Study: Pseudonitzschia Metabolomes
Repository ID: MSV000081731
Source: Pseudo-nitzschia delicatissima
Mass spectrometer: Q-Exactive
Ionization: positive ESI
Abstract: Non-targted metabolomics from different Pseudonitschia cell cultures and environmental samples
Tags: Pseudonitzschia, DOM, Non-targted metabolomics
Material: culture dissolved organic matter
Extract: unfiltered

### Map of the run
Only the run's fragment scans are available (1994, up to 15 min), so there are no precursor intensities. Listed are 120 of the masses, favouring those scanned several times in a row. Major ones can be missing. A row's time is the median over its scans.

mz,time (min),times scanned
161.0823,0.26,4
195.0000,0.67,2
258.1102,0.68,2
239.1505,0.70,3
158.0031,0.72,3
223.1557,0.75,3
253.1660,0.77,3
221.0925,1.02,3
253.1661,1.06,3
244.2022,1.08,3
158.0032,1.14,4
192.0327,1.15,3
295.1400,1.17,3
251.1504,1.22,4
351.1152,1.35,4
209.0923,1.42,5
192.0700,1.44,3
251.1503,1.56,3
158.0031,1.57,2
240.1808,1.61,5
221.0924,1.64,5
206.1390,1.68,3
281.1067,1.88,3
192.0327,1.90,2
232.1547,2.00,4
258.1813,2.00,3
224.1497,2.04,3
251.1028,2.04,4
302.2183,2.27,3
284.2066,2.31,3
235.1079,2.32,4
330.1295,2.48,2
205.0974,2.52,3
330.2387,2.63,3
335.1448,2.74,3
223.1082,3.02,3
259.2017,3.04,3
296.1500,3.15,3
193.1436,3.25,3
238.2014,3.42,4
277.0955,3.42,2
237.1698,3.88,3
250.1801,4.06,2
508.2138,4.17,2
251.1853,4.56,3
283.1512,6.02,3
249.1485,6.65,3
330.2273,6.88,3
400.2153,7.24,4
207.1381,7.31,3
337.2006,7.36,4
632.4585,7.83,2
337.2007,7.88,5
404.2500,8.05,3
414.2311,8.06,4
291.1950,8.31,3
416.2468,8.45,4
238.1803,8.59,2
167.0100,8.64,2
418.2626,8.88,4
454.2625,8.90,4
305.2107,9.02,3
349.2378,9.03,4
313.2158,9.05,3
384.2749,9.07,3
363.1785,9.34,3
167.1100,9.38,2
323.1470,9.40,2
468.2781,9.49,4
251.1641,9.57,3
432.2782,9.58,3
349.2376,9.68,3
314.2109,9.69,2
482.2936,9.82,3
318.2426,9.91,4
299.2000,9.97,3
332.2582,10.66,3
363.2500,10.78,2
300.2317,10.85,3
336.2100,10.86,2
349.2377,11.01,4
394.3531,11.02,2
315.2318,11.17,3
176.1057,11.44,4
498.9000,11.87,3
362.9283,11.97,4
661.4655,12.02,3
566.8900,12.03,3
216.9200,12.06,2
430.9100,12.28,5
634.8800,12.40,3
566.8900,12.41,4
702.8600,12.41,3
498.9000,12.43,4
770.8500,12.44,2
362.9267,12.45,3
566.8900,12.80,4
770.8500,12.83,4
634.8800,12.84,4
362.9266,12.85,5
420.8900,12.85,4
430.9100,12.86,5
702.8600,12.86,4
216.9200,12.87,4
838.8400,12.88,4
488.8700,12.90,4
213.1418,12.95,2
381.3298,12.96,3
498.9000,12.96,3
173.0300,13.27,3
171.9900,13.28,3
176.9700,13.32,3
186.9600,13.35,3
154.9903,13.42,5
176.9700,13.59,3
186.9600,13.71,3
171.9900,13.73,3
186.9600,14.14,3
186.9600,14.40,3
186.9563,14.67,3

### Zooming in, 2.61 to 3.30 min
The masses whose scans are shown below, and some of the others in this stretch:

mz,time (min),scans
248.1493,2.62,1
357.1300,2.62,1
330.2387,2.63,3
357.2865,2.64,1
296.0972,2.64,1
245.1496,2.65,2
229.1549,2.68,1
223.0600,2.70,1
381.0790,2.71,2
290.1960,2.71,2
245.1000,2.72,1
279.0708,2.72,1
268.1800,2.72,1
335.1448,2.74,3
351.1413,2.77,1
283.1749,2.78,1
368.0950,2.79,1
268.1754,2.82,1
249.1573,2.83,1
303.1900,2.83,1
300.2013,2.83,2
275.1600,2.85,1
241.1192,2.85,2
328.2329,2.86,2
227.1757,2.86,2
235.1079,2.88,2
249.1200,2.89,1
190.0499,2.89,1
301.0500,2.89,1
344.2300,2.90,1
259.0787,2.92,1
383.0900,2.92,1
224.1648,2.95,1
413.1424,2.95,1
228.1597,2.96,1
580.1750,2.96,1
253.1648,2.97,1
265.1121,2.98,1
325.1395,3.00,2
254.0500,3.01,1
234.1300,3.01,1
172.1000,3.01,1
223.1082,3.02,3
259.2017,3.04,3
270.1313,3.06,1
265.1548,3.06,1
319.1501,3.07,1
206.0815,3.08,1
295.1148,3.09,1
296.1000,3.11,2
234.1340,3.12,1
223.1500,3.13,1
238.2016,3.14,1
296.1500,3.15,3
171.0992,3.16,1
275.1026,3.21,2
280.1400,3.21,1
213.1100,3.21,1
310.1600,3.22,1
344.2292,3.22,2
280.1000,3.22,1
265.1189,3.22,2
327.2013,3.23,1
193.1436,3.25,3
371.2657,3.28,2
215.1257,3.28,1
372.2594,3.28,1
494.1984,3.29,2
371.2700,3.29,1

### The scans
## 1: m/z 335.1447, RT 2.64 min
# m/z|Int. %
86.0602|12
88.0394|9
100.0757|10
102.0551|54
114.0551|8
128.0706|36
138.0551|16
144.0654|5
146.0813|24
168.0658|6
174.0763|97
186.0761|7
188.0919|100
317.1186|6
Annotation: Likely formula C13H22N2O8 ([M+H]+, ion C13H23N2O8+). Likely class: Carboxylic acids and derivatives.
Fragment ions:
86.0602 = C4H8NO+
88.0394 = C3H6NO2+
100.0757 = C5H10NO+
102.0551 = C4H8NO2+
114.0551 = C5H8NO2+
128.0706 = C6H10NO2+
138.0551 = C7H8NO2+
144.0654 = C6H10NO3+
146.0813 = C6H12NO3+
168.0658 = C8H10NO3+
174.0763 = C7H12NO4+
186.0761 = C8H12NO4+
188.0919 = C8H14NO4+
Possible structures for C13H22N2O8 [M+H]+ (probability):
COC(=O)CN(CCN(CC(=O)OC)CC(=O)OC)CC(=O)O: 0.31
other: 0.69

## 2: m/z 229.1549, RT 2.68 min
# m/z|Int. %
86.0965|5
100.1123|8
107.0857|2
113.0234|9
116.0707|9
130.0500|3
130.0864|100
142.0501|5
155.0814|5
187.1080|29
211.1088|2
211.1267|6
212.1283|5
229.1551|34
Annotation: Likely formula C11H20N2O3 ([M+H]+, ion C11H21N2O3+).
Fragment ions:
86.0965 = C5H12N+
100.1123 = C6H14N+
113.0234 = C5H5O3+
116.0707 = C5H10NO2+
130.0864 = C6H12NO2+ (loss of C5H9NO)
142.0501 = C6H8NO3+ (loss of C5H13N)
155.0814 = C7H11N2O2+ (loss of C4H10O)
187.1080 = C8H15N2O3+ (loss of C3H6)
212.1283 = C11H18NO3+ (loss of NH3)
229.1551 = precursor

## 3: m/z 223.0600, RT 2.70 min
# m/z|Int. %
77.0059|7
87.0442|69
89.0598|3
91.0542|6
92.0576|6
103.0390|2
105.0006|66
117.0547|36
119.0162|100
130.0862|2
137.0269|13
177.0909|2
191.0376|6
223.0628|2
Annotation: Fragments with one fitting formula: 117.0547 C5H9O3+, 91.0542 C7H7+, 87.0442 C4H7O2+. Formula: undetermined. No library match.

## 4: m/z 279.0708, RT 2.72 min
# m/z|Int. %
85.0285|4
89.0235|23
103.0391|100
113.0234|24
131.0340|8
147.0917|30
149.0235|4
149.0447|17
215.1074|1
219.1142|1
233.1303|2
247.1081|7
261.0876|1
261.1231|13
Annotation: Ion formula probably C10H15O9+.
Fragment ions:
89.0235 = C3H5O3+
103.0391 = C4H7O3+
113.0234 = C5H5O3+
131.0340 = C5H7O4+
149.0235 = C8H5O3+
149.0447 = C5H9O5+

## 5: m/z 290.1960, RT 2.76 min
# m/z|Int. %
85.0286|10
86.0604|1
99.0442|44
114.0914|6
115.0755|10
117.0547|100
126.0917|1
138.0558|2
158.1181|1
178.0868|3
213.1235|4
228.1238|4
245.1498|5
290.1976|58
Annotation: Ion formula probably C14H28NO5+.
Fragment ions:
85.0286 = C4H5O2+
99.0442 = C5H7O2+
114.0914 = C6H12NO+
115.0755 = C6H11O2+
117.0547 = C5H9O3+
290.1976 = precursor

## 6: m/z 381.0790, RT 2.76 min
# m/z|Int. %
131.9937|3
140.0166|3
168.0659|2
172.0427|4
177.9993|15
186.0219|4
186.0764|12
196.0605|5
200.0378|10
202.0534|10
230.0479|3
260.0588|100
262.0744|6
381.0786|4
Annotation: Precursor loses C8H13NO5 to 177.9993. Formula candidates: C13H21N2O7S2+, score 0.86. Top candidate: [M+H]+ of C13H20N2O7S2. Under C13H21N2O7S2+: fragment formulas: 262.0744 C10H16NO5S+, 260.0588 C10H14NO5S+, 202.0534 C8H12NO3S+, 200.0378 C8H10NO3S+, 196.0605 C9H10NO4+, 186.0764 C8H12NO4+, 172.0427 C7H10NO2S+. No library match.

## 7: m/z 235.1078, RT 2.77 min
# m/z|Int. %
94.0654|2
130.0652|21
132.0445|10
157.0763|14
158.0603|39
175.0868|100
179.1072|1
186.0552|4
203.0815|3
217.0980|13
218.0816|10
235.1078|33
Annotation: Likely formula C12H14N2O3 ([M+H]+, ion C12H15N2O3+).
Fragment ions:
130.0652 = C9H8N+
132.0445 = C8H6NO+
157.0763 = C10H9N2+ (loss of C2H6O3)
158.0603 = C10H8NO+ (loss of C2H7NO2)
175.0868 = C10H11N2O+ (loss of C2H4O2)
217.0980 = C12H13N2O2+ (loss of H2O)
218.0816 = C12H12NO3+ (loss of NH3)
235.1078 = precursor
Possible structures for C12H14N2O3 [M+H]+ (probability):
COC(=O)C(N)CC1C(=O)Nc2ccccc21 (in silico): 0.15
COC(=O)CC1c2ccccc2NC(=O)C1N: 0.05
COC(=O)C1CC2c3ccccc3NOC2N1: 0.05
COC(=O)C1CC2(O)c3ccccc3NC2N1: 0.05
other: 0.70

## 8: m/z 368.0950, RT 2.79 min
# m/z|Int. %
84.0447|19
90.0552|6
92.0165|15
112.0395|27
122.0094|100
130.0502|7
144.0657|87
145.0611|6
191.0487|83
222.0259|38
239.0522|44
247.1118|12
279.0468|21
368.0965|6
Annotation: Likely formula C12H21N3O6S2 ([M+H]+, ion C12H22N3O6S2+).
Fragment ions:
84.0447 = C4H6NO+
90.0552 = C3H8NO2+
92.0165 = C2H6NOS+
112.0395 = C5H6NO2+
130.0502 = C5H8NO3+
144.0657 = C6H10NO3+
145.0611 = C5H9N2O3+
191.0487 = C6H11N2O3S+
222.0259 = C7H12NO3S2+
239.0522 = C7H15N2O3S2+
247.1118 = C10H19N2O3S+
279.0468 = C9H15N2O4S2+ (loss of C3H7NO2)
368.0965 = precursor

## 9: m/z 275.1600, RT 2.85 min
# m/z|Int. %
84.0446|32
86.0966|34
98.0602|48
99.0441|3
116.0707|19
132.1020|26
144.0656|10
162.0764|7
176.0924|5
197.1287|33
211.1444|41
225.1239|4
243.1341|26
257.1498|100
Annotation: Likely formula C12H22N2O5 ([M+H]+, ion C12H23N2O5+).
Fragment ions:
84.0446 = C4H6NO+
86.0966 = C5H12N+
98.0602 = C5H8NO+
116.0707 = C5H10NO2+
132.1020 = C6H14NO2+
144.0656 = C6H10NO3+
162.0764 = C6H12NO4+
176.0924 = C7H14NO4+ (loss of C5H9NO)
197.1287 = C10H17N2O2+ (loss of C2H6O3)
211.1444 = C11H19N2O2+ (loss of CH2O2 + H2O)
225.1239 = C11H17N2O3+
243.1341 = C11H19N2O4+ (loss of CH4O)
257.1498 = C12H21N2O4+ (loss of H2O)

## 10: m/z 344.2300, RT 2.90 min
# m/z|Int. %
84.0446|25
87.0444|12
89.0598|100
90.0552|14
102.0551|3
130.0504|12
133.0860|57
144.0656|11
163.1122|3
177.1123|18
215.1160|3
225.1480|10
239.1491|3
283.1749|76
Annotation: The ion is C14H34NO8+.
Fragment ions:
87.0444 = C4H7O2+
89.0598 = C4H9O2+
133.0860 = C6H13O3+
177.1123 = C8H17O4+
225.1480 = C13H21O3+
283.1749 = C12H27O7+ (loss of C2H7NO)

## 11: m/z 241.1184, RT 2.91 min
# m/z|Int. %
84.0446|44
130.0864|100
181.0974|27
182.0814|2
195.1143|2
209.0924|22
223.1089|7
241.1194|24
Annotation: Likely formula C11H16N2O4 ([M+H]+, ion C11H17N2O4+). Likely class: Carboxylic acids and derivatives.
Fragment ions:
84.0446 = C4H6NO+
130.0864 = C6H12NO2+
181.0974 = C9H13N2O2+ (loss of C2H4O2)
209.0924 = C10H13N2O3+ (loss of CH4O)
223.1089 = C11H15N2O3+ (loss of H2O)
241.1194 = precursor

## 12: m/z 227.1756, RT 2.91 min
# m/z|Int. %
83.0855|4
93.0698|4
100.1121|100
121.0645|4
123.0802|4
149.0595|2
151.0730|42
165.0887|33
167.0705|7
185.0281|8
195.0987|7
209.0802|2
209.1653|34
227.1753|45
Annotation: The ion is C12H23N2O2+. This scan alone may not settle the call.
Fragment ions:
83.0855 = C6H11+
100.1121 = C6H14N+
123.0802 = C8H11O+
209.1653 = C12H21N2O+ (loss of H2O)
227.1753 = precursor
Possible structures for C12H22N2O2 [M+H]+ (probability):
1,8-diazacyclotetradecane-2,7-dione, O=C1CCCCC(=O)NCCCCCCN1: 0.13
other: 0.87

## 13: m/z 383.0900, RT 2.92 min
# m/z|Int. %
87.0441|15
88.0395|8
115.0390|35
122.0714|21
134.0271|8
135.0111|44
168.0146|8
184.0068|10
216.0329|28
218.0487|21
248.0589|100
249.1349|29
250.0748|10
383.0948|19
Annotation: Fragments with one fitting formula: 122.0714 C6H8N3+, 115.0390 C5H7O3+, 88.0395 C3H6NO2+, 87.0441 C4H7O2+. Formula: undetermined. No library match.

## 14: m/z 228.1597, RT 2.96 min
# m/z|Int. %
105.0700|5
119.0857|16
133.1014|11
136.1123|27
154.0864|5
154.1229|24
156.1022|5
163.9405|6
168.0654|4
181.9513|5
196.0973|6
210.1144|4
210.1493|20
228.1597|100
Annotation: Likely formula C12H21NO3 ([M+H]+, ion C12H22NO3+).
Fragment ions:
105.0700 = C8H9+
119.0857 = C9H11+
133.1014 = C10H13+
136.1123 = C9H14N+ (loss of C3H8O3)
154.0864 = C8H12NO2+ (loss of C4H10O)
154.1229 = C9H16NO+ (loss of C3H6O2)
156.1022 = C8H14NO2+ (loss of C4H8O)
210.1493 = C12H20NO2+ (loss of H2O)
228.1597 = precursor

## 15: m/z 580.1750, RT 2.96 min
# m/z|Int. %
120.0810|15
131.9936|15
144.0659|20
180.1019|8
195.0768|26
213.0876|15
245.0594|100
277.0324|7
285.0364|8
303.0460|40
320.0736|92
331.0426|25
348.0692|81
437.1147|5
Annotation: Fragments with one fitting formula: 144.0659 C6H10NO3+, 120.0810 C8H10N+. Formula candidates: C29H30N3O8S+, score 0.09. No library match.

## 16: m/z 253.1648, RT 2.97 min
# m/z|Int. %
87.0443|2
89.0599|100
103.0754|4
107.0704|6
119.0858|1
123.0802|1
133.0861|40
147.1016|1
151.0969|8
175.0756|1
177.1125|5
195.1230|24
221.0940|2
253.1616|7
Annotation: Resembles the [M+H]+ spectrum of Tetraethyleneglycol monobutyl ether (CCCCOCCOCCOCCOCCO, m/z 251.1853); the precursor differs by +O -CH2. Ion C11H25O6+, neutral C11H24O6. The scaffold is a hypothesis.
Fragment ions:
87.0443 = C4H7O2+
89.0599 = C4H9O2+
103.0754 = C5H11O2+
107.0704 = C4H11O3+
133.0861 = C6H13O3+
147.1016 = C7H15O3+
151.0969 = C6H15O4+
177.1125 = C8H17O4+ (loss of C3H8O2)
195.1230 = C8H19O5+ (loss of C3H6O)

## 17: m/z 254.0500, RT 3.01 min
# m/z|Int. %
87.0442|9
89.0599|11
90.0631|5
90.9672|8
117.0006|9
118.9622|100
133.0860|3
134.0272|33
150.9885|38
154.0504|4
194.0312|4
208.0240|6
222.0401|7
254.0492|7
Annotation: Fragments with one fitting formula: 89.0599 C4H9O2+, 87.0442 C4H7O2+. Formula: undetermined. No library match.

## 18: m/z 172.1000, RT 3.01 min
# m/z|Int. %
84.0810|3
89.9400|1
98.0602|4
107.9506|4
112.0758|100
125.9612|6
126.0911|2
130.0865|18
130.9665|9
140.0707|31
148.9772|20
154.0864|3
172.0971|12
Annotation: Formula: undetermined. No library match.

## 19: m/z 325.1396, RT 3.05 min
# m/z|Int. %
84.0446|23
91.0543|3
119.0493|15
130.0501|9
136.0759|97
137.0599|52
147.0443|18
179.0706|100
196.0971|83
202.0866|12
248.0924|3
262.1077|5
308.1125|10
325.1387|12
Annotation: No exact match. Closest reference: Glutamyltyrosine, NC(CCC(=O)NC(Cc1ccc(O)cc1)C(=O)O)C(=O)O ([M+H]+ 311.1238), shifted by +14.0157 (+CH2). So [M+H]+ of C15H20N2O6. Suggests one more CH2 (methylated form or homolog).
Fragment ions:
84.0446 = C4H6NO+
91.0543 = C7H7+
119.0493 = C8H7O+
130.0501 = C5H8NO3+
136.0759 = C8H10NO+
137.0599 = C8H9O2+
147.0443 = C9H7O2+
179.0706 = C10H11O3+
196.0971 = C10H14NO3+
202.0866 = C12H12NO2+
248.0924 = C13H14NO4+ (loss of C2H7NO2)
262.1077 = C14H16NO4+ (loss of CH5NO2)
308.1125 = C15H18NO6+ (loss of NH3)
325.1387 = precursor

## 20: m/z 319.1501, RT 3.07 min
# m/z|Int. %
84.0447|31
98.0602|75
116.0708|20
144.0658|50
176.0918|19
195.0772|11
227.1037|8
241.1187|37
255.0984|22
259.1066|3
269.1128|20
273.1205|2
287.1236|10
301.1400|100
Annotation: Likely formula C13H22N2O7 ([M+H]+, ion C13H23N2O7+). Likely class: Carboxylic acids and derivatives.
Fragment ions:
84.0447 = C4H6NO+
98.0602 = C5H8NO+
116.0708 = C5H10NO2+
144.0658 = C6H10NO3+
176.0918 = C7H14NO4+
227.1037 = C10H15N2O4+ (loss of C3H8O3)
241.1187 = C11H17N2O4+ (loss of C2H6O3)
255.0984 = C11H15N2O5+
269.1128 = C12H17N2O5+
287.1236 = C12H19N2O6+ (loss of CH4O)
301.1400 = C13H21N2O6+ (loss of H2O)
Possible structures for C13H22N2O7 [M+H]+ (probability):
COC(=O)CCC(N)C(=O)NC(CCC(=O)OC)C(=O)OC: 0.27
COC(=O)CCC(NC(=O)CCC(N)C(=O)OC)C(=O)OC: 0.06
other: 0.67

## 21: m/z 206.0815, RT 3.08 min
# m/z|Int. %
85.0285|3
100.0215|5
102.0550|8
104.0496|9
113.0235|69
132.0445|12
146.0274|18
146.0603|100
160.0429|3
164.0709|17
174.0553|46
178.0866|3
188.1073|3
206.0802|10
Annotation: The ion is C11H12NO3+.
Fragment ions:
102.0550 = C4H8NO2+
104.0496 = C7H6N+
113.0235 = C5H5O3+ (loss of C6H7N)
132.0445 = C8H6NO+ (loss of C3H6O2)
146.0603 = C9H8NO+ (loss of C2H4O2)
164.0709 = C9H10NO2+ (loss of C2H2O)
174.0553 = C10H8NO2+ (loss of CH4O)
206.0802 = precursor

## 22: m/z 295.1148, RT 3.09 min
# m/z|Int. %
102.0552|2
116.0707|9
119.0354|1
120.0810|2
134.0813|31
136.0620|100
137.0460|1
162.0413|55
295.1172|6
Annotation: Likely formula C11H14N6O4 ([M+H]+, ion C11H15N6O4+).
Fragment ions:
116.0707 = C5H10NO2+
134.0813 = C5H12NO3+
136.0620 = C5H6N5+
162.0413 = C6H4N5O+
295.1172 = precursor
Possible structures for C11H14N6O4 [M+H]+ (probability):
COC(=O)C(NC(=O)Nc1ncnc2nc[nH]c12)C(C)O (in silico): 0.21
other: 0.79

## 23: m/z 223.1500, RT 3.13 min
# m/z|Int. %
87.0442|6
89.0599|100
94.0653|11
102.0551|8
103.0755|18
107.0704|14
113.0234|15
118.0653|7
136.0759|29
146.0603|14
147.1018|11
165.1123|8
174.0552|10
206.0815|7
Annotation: Formula: undetermined. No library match.

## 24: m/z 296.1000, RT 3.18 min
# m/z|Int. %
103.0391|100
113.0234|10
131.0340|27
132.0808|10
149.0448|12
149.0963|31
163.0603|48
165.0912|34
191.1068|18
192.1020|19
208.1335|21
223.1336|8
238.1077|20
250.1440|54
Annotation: Fragments with one fitting formula: 163.0603 C6H11O5+, 149.0963 C10H13O+, 149.0448 C5H9O5+, 132.0808 C9H10N+, 113.0234 C5H5O3+, 103.0391 C4H7O3+. Commonly read as 163.0603 (hexose oxonium), though other structures fit. Formula: undetermined. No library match.

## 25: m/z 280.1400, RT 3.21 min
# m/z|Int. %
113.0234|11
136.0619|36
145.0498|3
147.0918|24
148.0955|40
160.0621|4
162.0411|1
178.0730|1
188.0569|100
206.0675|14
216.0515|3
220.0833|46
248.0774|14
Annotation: Fragments with one fitting formula: 147.0918 C9H11N2+, 136.0619 C5H6N5+. Commonly read as 136.0619 (protonated adenine), though other structures fit. Formula: undetermined. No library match.

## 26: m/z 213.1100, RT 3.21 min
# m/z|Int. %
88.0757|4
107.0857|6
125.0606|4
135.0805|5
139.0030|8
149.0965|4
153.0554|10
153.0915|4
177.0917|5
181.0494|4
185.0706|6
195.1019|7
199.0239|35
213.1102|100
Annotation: The ion is C9H18NaO4+. This ion alone may not settle the call.

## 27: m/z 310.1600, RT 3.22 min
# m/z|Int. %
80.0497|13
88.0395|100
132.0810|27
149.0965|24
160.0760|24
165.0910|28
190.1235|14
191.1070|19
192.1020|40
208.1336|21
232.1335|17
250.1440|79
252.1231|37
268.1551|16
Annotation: Likely calcium adduct ion: CaC11H30N2O3S+.

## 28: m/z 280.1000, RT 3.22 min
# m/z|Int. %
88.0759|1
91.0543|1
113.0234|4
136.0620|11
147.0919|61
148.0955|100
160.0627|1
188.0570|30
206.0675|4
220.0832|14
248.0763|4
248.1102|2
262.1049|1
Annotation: Fragments with one fitting formula: 136.0620 C5H6N5+. Formula: undetermined. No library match.

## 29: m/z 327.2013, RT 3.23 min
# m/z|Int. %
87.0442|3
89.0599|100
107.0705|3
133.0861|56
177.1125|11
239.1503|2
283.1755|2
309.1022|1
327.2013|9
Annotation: heptaethylene glycol, OCCOCCOCCOCCOCCOCCOCCO; C14H30O8, [M+H]+. No standard was run.
Fragment ions:
89.0599 = C4H9O2+ from *CCOCCO
133.0861 = C6H13O3+ from *CCOCCOCCO
177.1125 = C8H17O4+ from *CCOCCOCCOCCO
327.2013 = precursor
Possible structures for C14H30O8 [M+H]+ (probability):
heptaethylene glycol, OCCOCCOCCOCCOCCOCCOCCO: 0.98
other: 0.02

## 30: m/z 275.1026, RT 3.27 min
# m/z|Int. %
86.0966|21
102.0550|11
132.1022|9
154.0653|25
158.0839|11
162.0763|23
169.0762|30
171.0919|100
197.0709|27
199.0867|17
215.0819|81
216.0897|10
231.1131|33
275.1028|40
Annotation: Likely formula C14H14N2O4 ([M+H]+, ion C14H15N2O4+).
Fragment ions:
102.0550 = C4H8NO2+
154.0653 = C11H8N+
158.0839 = C10H10N2+•
169.0762 = C11H9N2+
171.0919 = C11H11N2+
197.0709 = C12H9N2O+ (loss of C2H6O3)
199.0867 = C12H11N2O+ (loss of C2H4O3)
215.0819 = C12H11N2O2+ (loss of C2H4O2)
231.1131 = C13H15N2O2+ (loss of CO2)
275.1028 = precursor

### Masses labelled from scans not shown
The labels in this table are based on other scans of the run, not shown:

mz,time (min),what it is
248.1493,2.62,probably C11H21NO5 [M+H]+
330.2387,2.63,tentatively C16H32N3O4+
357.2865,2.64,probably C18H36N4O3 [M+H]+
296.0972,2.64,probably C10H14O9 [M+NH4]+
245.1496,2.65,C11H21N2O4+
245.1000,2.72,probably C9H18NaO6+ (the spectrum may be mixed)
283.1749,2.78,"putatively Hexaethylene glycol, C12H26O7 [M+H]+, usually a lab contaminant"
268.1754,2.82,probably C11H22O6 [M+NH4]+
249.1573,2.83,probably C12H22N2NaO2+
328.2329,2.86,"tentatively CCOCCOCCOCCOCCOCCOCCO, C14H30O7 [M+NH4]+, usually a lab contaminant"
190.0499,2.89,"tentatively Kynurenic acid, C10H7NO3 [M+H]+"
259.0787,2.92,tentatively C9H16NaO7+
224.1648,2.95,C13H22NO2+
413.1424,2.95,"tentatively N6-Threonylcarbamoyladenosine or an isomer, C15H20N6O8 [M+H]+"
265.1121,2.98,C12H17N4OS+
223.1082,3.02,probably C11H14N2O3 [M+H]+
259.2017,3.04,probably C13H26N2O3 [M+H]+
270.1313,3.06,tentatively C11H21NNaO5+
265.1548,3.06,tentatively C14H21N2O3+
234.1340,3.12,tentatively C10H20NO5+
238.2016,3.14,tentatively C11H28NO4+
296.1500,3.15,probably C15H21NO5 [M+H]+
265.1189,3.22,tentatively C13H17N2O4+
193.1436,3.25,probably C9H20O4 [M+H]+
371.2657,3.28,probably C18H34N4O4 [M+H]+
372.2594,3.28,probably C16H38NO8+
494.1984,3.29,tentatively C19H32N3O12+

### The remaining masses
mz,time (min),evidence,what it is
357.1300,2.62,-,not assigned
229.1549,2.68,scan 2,probably C11H20N2O3 [M+H]+
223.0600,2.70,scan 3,not assigned
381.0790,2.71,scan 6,not assigned
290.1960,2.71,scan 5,tentatively C14H28NO5+
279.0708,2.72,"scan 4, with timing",probably [M+H]+ of the molecule that gives 296.0972 (C10H14O9)
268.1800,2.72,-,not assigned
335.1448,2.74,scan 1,probably C13H22N2O8 [M+H]+
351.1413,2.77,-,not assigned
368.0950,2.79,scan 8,probably C12H21N3O6S2 [M+H]+
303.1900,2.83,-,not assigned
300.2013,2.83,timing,"probably [M+NH4]+ of the molecule that gives 283.1749 (putatively Hexaethylene glycol), usually a lab contaminant"
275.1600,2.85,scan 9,probably C12H22N2O5 [M+H]+
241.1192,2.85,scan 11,probably C11H16N2O4 [M+H]+
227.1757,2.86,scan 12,probably C12H23N2O2+
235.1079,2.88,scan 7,probably C12H14N2O3 [M+H]+
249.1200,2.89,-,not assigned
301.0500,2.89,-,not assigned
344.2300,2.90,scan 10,C14H34NO8+
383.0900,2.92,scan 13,not assigned
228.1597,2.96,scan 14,probably C12H21NO3 [M+H]+
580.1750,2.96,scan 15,not assigned
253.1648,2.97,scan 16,probably C11H24O6 [M+H]+
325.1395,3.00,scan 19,probably C15H20N2O6 [M+H]+
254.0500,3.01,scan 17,not assigned
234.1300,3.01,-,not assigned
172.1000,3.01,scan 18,not assigned
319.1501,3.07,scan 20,probably C13H22N2O7 [M+H]+
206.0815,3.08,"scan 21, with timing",probably [M+H-NH3]+ of the molecule that gives 223.1082 (C11H14N2O3)
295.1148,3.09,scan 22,probably C11H14N6O4 [M+H]+
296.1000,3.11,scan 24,not assigned
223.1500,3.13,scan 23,not assigned
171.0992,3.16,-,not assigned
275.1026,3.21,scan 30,probably C14H14N2O4 [M+H]+
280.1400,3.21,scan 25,not assigned
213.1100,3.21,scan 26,probably C9H18NaO4+
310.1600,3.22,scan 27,probably a calcium adduct ion
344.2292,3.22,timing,"probably [M+NH4]+ of the molecule that gives 327.2013 (heptaethylene glycol), usually a lab contaminant"
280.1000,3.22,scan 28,not assigned
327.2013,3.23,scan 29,"heptaethylene glycol, C14H30O8 [M+H]+, usually a lab contaminant"
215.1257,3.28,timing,probably [M+Na]+ of the molecule that gives 193.1436 (C9H20O4)
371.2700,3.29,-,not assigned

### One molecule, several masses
- At 2.64 min, 2 masses probably come from one molecule, C10H14O9: 296.0972 [M+NH4]+ and 279.0708 [M+H]+.
- At 2.78 min, 2 masses probably come from one molecule, putatively Hexaethylene glycol (C12H26O7), usually a lab contaminant: 283.1749 [M+H]+ and 300.2013 [M+NH4]+.
- At 3.02 min, 2 masses probably come from one molecule, C11H14N2O3: 223.1082 [M+H]+ and 206.0815 [M+H-NH3]+.
- At 3.23 min, 2 masses probably come from one molecule, heptaethylene glycol (C14H30O8), usually a lab contaminant: 327.2013 [M+H]+ and 344.2292 [M+NH4]+.
- At 3.25 min, 2 masses probably come from one molecule, C9H20O4: 193.1436 [M+H]+ and 215.1257 [M+Na]+.